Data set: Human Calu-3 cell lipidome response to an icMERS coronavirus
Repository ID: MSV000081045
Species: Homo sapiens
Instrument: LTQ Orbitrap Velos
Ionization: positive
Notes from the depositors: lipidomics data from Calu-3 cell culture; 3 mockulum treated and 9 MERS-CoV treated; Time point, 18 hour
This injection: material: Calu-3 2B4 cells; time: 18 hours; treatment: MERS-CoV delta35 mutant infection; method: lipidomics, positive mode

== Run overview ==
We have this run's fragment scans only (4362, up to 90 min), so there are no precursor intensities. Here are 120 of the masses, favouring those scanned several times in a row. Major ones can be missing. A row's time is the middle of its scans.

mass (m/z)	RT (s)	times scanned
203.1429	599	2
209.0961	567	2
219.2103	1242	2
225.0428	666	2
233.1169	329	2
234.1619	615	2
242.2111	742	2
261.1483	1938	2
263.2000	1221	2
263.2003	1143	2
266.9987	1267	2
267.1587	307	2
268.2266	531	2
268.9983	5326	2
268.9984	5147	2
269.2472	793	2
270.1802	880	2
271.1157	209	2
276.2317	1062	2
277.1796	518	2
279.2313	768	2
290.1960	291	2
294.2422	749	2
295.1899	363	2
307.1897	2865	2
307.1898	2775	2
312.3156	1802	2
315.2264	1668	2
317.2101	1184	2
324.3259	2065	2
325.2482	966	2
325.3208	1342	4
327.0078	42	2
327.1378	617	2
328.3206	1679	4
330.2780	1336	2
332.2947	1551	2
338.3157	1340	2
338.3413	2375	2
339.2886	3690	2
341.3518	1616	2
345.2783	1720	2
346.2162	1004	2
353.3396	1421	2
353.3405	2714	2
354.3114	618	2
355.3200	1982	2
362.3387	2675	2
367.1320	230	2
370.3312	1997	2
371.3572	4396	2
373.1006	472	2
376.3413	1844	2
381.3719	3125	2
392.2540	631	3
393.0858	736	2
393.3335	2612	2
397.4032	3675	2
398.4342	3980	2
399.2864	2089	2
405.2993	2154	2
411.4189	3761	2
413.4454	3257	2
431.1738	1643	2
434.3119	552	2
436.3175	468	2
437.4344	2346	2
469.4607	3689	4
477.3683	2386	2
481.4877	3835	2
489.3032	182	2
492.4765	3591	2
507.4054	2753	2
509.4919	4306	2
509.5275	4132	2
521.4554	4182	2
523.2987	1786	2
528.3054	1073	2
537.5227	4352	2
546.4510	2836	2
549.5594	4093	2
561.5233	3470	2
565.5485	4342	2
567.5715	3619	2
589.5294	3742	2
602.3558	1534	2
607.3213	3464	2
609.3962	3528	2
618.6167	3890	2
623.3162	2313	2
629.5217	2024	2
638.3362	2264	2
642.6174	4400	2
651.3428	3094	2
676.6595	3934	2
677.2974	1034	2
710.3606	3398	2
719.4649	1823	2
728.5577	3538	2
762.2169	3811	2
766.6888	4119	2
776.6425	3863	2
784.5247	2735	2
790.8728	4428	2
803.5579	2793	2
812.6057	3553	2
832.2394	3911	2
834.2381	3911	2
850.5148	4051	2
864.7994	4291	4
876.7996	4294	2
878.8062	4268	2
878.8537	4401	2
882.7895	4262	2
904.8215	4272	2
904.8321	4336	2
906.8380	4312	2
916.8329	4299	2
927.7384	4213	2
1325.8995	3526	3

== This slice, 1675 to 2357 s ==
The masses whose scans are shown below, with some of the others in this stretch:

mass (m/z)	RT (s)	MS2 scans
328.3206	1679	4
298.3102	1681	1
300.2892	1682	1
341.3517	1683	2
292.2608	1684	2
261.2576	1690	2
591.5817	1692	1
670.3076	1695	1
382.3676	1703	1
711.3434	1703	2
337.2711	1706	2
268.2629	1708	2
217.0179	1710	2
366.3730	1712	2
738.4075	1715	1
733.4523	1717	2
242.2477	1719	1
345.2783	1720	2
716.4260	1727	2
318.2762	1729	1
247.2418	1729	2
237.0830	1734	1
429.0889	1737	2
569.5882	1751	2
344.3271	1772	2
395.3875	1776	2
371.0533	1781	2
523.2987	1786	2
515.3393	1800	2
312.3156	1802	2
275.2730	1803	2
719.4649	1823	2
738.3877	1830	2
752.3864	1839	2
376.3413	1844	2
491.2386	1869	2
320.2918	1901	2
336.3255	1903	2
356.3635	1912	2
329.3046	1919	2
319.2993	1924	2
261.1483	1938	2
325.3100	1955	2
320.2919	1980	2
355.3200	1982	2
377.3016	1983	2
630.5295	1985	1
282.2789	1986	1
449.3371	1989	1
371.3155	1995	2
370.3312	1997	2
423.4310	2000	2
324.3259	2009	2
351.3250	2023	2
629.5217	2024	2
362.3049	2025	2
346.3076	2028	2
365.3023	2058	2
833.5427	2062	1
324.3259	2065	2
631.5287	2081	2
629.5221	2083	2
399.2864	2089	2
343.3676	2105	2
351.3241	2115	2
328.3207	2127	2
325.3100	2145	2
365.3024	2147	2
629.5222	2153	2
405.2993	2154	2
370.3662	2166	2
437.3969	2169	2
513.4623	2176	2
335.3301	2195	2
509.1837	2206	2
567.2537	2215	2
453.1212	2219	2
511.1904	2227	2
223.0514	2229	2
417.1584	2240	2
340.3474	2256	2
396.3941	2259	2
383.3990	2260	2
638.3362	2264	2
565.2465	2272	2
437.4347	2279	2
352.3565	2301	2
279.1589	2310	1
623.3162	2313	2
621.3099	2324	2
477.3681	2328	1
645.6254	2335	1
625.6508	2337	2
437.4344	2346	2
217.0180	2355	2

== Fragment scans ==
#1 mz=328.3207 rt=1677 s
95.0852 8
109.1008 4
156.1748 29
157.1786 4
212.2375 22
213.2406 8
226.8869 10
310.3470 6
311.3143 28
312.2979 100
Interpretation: Ion formula probably C20H42NO2+.

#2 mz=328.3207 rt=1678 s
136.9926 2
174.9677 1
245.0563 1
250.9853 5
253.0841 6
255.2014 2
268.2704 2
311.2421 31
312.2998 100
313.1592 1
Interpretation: Ion formula C20H42NO2+; adduct and structure open.

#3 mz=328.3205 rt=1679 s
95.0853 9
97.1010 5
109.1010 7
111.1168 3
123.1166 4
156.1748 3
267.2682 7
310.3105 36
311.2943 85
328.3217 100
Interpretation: Likely NAE 18:0, CCCCCCCCCCCCCCCCCC(=O)NCCO or a close isomer (C20H41NO2, [M+H]+).
Annotated peaks: 328.3217: C20H42NO2+ (precursor); 311.2943: C20H39O2+ (NH3 lost); 310.3105: C20H40NO+ (H2O lost); 267.2682: C18H35O+ (C2H7NO lost); 123.1166: C9H15+; 111.1168: C8H15+; 109.1010: C8H13+; 97.1010: C7H13+; 95.0853: C7H11+

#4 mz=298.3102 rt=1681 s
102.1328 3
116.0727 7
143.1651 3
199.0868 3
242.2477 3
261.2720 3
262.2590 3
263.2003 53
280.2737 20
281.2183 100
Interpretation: Ion formula probably C19H40NO+.

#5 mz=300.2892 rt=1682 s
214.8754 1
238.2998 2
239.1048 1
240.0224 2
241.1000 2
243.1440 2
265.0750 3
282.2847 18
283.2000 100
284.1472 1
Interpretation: Ion formula C18H38NO2+; adduct and structure open. Some main peaks are unassigned, so the spectrum may be mixed.

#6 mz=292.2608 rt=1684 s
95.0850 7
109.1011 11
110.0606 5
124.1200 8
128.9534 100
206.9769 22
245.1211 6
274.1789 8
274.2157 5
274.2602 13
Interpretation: No confident formula. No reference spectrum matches.

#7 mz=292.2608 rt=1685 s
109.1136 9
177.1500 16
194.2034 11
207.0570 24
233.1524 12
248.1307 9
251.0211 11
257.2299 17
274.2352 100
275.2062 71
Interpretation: No confident formula. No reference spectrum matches.

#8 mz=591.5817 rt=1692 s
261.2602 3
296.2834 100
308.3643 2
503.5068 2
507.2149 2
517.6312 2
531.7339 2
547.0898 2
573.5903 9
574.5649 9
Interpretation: Ion formula probably C38H75N2O2+.

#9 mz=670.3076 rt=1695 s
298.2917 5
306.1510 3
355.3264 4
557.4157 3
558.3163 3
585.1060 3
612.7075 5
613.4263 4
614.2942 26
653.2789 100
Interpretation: No confident formula. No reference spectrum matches.

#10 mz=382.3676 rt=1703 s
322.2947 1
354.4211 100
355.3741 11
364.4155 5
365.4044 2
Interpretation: Ion formula probably C24H48NO2+. A better scan would help confirm this. Some main peaks are unassigned, so the spectrum may be mixed.

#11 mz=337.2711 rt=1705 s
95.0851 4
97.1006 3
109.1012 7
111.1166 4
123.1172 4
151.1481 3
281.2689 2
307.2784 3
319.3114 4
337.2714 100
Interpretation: Low-mass fragments fit 123.1172 C9H15+, 111.1166 C8H15+, 109.1012 C8H13+, 97.1006 C7H13+, 95.0851 C7H11+. No confident formula. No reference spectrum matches.

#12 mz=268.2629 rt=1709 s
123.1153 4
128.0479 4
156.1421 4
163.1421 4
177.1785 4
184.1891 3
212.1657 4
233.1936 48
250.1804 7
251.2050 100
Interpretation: Ion formula C17H34NO+; adduct and structure open. A better scan would help confirm this. Some main peaks are unassigned, so the spectrum may be mixed.

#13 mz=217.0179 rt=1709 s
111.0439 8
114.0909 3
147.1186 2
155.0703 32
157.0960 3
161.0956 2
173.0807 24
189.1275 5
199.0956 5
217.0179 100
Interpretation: Low-mass fragments fit 111.0439 C6H7O2+. No confident formula. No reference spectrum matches.

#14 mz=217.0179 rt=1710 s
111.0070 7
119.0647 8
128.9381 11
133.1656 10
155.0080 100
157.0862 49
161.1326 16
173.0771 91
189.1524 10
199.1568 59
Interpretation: No confident formula. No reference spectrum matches.

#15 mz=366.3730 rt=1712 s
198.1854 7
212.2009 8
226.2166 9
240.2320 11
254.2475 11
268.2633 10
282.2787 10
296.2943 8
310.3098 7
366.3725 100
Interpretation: C24H48NO+; most likely C24H47NO as [M+H]+. No structure assigned. Likely class: Fatty Acyls.
Annotated peaks: 366.3725: C24H48NO+ (precursor); 310.3098: C20H40NO+ (C4H8 lost); 296.2943: C19H38NO+ (C5H10 lost); 282.2787: C18H36NO+ (C6H12 lost); 268.2633: C17H34NO+ (C7H14 lost); 254.2475: C16H32NO+; 240.2320: C15H30NO+; 226.2166: C14H28NO+; 212.2009: C13H26NO+; 198.1854: C12H24NO+

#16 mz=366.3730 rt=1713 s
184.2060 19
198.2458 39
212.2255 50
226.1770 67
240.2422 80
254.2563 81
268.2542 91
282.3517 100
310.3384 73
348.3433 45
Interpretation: Ion formula probably C24H48NO+. A better scan would help confirm this. Some main peaks are unassigned, so the spectrum may be mixed.

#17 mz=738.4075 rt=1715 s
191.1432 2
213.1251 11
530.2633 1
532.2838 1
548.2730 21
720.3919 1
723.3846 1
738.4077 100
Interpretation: Formula candidates: C42H57N3NaO7+ 0.16. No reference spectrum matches.

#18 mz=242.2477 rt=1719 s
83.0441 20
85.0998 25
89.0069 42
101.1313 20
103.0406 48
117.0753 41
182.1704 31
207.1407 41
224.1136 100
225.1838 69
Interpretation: No confident formula. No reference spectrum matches.

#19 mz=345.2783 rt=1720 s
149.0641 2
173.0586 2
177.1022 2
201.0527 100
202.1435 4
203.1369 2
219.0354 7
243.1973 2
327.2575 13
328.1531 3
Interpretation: Ion formula C23H37O2+; adduct and structure open. A better scan would help confirm this. Some main peaks are unassigned, so the spectrum may be mixed.

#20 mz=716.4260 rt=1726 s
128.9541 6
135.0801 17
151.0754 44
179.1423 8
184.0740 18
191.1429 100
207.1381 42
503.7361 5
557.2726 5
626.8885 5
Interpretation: Ion formula probably C42H58N3O7+.
Ranked candidates for C42H57N3O7 [M+H]+: Cc1cc(C(C)(C)C)c(O)c(C)c1Cn1c(=O)n(Cc2c(C)cc(C(C)(C)C)c(O)c2C)c(=O)n(Cc2c(C)c(O)c(C(C)(C)C)c(O)c2C)c1=O (in silico) (0.16); none of these (0.84)
Annotated peaks: 207.1381: C13H19O2+; 191.1429: C13H19O+; 179.1423: C12H19O+; 151.0754: C9H11O2+; 135.0801: C9H11O+

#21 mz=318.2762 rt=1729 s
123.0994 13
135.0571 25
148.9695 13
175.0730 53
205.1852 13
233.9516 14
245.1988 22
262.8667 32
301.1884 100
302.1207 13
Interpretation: Ion formula C19H37NNaO+; adduct and structure open. Another ion of the same compound would help confirm this. Some main peaks are unassigned, so the spectrum may be mixed.

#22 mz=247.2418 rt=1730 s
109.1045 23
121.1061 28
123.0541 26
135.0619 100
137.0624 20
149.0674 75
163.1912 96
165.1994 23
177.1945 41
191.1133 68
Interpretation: Ion formula C18H31+; adduct and structure open. A better scan would help confirm this. Some main peaks are unassigned, so the spectrum may be mixed.

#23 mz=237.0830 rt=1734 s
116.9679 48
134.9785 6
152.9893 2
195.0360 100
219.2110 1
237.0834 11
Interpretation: Likely inorganic or metal-containing ion.

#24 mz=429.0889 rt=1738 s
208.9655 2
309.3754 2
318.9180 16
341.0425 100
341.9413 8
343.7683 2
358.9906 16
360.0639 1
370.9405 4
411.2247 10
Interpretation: Likely siloxane background ion. A better scan would help confirm this.

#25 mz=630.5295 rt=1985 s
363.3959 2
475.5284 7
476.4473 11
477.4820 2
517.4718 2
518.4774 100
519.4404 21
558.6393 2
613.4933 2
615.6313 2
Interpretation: Likely inorganic or metal-containing ion. A better scan would help confirm this.

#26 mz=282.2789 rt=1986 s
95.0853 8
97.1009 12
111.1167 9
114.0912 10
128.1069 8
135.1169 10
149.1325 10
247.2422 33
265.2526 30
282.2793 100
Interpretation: Tentatively the lipid FA 18:1 amide (C18H35NO, [M+H]+).
Annotated peaks: 282.2793: C18H36NO+ (precursor); 265.2526: C18H33O+ (NH3 lost); 247.2422: C18H31+ (H2O + NH3 lost); 149.1325: C11H17+; 135.1169: C10H15+; 128.1069: C7H14NO+; 114.0912: C6H12NO+; 111.1167: C8H15+; 97.1009: C7H13+; 95.0853: C7H11+

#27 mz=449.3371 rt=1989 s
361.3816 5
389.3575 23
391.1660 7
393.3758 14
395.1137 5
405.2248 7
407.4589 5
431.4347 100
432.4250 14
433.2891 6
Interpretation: Ion formula probably C26H45N2O4+. A better scan would help confirm this. Some main peaks are unassigned, so the spectrum may be mixed.

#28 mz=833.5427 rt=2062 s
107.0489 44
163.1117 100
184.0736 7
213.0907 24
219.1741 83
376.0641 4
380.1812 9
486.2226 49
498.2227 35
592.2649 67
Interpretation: Low-mass fragments fit 163.1117 C11H15O+, 107.0489 C7H7O+. No confident formula. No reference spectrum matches.

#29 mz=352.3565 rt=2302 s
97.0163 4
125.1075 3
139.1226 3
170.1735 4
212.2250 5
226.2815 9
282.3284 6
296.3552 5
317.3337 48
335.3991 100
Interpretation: Ion formula probably C23H46NO+. A better scan would help confirm this. Some main peaks are unassigned, so the spectrum may be mixed.

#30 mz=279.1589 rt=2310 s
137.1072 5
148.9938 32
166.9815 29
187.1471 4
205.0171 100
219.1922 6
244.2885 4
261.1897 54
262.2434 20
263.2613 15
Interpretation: Ion formula C16H23O4+; adduct and structure open. A better scan would help confirm this. Some main peaks are unassigned, so the spectrum may be mixed.

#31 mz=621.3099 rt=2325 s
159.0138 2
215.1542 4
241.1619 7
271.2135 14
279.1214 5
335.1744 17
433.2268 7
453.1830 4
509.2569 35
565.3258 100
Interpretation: Ion formula C33H51O7P2+; adduct and structure open. A better scan would help confirm this.

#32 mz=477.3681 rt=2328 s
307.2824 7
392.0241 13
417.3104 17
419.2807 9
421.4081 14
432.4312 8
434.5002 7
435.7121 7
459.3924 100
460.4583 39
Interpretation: Ion formula probably C28H49N2O4+. A better scan would help confirm this.

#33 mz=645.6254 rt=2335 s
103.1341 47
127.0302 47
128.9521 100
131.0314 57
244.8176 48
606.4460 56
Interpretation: Ion formula probably C40H82N2NaO2+. Another ion of the same compound would help confirm this.

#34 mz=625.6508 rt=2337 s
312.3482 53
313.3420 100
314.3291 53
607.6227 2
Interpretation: Ion formula probably C40H83N2O2+. The selected precursor is its M+2 isotope peak.

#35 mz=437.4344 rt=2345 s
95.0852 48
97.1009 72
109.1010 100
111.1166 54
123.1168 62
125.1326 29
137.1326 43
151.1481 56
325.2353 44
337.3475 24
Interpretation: C29H57O2+; most likely C29H56O2 as [M+H]+. No structure assigned.
Annotated peaks: 337.3475: C23H45O+; 151.1481: C11H19+; 137.1326: C10H17+; 125.1326: C9H17+; 123.1168: C9H15+; 111.1166: C8H15+; 109.1010: C8H13+; 97.1009: C7H13+; 95.0852: C7H11+

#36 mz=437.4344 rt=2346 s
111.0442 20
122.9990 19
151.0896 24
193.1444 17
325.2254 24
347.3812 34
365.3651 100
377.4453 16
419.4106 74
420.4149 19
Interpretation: Ion formula probably C29H57O2+. A better scan would help confirm this. Some main peaks are unassigned, so the spectrum may be mixed.

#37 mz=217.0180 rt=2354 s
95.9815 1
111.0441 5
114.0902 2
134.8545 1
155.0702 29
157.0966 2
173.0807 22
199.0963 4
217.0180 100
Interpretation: Low-mass fragments fit 111.0441 C6H7O2+. No confident formula. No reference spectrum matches.

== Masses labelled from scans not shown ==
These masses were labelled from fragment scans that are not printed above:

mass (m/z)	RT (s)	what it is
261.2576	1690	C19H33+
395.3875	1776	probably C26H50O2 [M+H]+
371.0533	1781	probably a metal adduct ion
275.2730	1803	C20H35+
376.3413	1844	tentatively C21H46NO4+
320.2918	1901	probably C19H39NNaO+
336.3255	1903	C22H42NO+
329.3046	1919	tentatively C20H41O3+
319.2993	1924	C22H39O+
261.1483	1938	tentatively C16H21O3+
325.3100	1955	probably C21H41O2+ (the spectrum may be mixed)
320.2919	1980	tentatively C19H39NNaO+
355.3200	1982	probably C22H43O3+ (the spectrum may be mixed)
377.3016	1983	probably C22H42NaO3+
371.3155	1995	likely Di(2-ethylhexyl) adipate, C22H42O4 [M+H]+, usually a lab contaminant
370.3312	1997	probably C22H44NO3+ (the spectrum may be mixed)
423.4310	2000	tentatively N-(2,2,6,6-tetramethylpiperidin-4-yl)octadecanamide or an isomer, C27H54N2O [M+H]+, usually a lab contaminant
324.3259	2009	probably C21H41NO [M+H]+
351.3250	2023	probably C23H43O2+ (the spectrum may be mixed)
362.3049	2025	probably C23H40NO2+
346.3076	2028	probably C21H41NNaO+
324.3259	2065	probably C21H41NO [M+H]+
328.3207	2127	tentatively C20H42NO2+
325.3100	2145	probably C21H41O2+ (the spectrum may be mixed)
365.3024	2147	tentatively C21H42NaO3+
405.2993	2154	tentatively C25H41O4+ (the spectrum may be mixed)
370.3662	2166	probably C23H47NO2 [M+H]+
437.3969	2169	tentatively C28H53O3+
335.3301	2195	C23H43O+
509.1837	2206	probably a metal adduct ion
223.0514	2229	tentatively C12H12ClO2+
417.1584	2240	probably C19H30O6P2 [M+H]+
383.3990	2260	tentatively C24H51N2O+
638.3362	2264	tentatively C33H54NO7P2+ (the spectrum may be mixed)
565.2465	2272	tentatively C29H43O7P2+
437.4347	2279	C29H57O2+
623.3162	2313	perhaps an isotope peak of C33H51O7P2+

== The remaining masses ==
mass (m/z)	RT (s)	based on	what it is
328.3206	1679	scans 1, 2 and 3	likely NAE 18:0 or an isomer, C20H41NO2 [M+H]+
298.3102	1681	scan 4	tentatively C19H40NO+
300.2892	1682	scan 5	probably C18H38NO2+ (the spectrum may be mixed)
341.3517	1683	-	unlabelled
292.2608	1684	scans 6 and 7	unlabelled
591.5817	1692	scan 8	tentatively C38H75N2O2+
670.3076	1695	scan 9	unlabelled
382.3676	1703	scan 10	tentatively C24H48NO2+ (the spectrum may be mixed)
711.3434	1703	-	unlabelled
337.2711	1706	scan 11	unlabelled
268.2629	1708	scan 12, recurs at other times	probably C17H34NO+ (the spectrum may be mixed) (perhaps background, or a peak's tail)
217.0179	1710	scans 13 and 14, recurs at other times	unlabelled (perhaps background, or a peak's tail)
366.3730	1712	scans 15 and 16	probably C24H47NO [M+H]+
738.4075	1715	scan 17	unlabelled
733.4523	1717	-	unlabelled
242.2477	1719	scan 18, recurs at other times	unlabelled (perhaps background, or a peak's tail)
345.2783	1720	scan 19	probably C23H37O2+ (the spectrum may be mixed)
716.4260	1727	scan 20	tentatively C42H58N3O7+
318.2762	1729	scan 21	probably C19H37NNaO+ (the spectrum may be mixed)
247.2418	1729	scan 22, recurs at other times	probably C18H31+ (the spectrum may be mixed) (perhaps background, or a peak's tail)
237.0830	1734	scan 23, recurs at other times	probably an inorganic or metal-containing ion (perhaps background, or a peak's tail)
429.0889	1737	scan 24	probably a siloxane background ion
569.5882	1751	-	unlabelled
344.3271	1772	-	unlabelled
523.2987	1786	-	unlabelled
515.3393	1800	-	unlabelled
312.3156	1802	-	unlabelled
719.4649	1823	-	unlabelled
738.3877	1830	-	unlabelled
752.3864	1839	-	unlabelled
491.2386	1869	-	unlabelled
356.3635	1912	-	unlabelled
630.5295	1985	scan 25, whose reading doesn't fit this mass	unlabelled
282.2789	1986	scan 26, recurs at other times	tentatively FA 18:1 amide, C18H35NO [M+H]+, usually a lab contaminant (perhaps background, or a peak's tail)
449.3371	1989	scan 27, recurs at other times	tentatively C26H45N2O4+ (the spectrum may be mixed) (perhaps background, or a peak's tail)
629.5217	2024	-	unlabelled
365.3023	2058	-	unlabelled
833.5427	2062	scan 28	unlabelled
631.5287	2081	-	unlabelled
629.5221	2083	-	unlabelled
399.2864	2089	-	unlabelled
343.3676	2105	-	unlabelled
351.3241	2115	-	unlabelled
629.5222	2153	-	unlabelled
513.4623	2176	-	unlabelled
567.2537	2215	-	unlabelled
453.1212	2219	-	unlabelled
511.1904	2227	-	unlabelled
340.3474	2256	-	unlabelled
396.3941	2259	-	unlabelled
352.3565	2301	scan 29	tentatively C23H46NO+ (the spectrum may be mixed)
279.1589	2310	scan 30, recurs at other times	probably C16H23O4+ (the spectrum may be mixed) (perhaps background, or a peak's tail)
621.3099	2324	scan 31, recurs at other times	probably C33H51O7P2+ (perhaps background, or a peak's tail)
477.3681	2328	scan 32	tentatively C28H49N2O4+
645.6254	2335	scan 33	tentatively C40H82N2NaO2+
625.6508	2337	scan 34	perhaps an isotope peak of C40H83N2O2+
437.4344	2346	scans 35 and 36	probably C29H56O2 [M+H]+
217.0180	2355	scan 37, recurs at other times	unlabelled (perhaps background, or a peak's tail)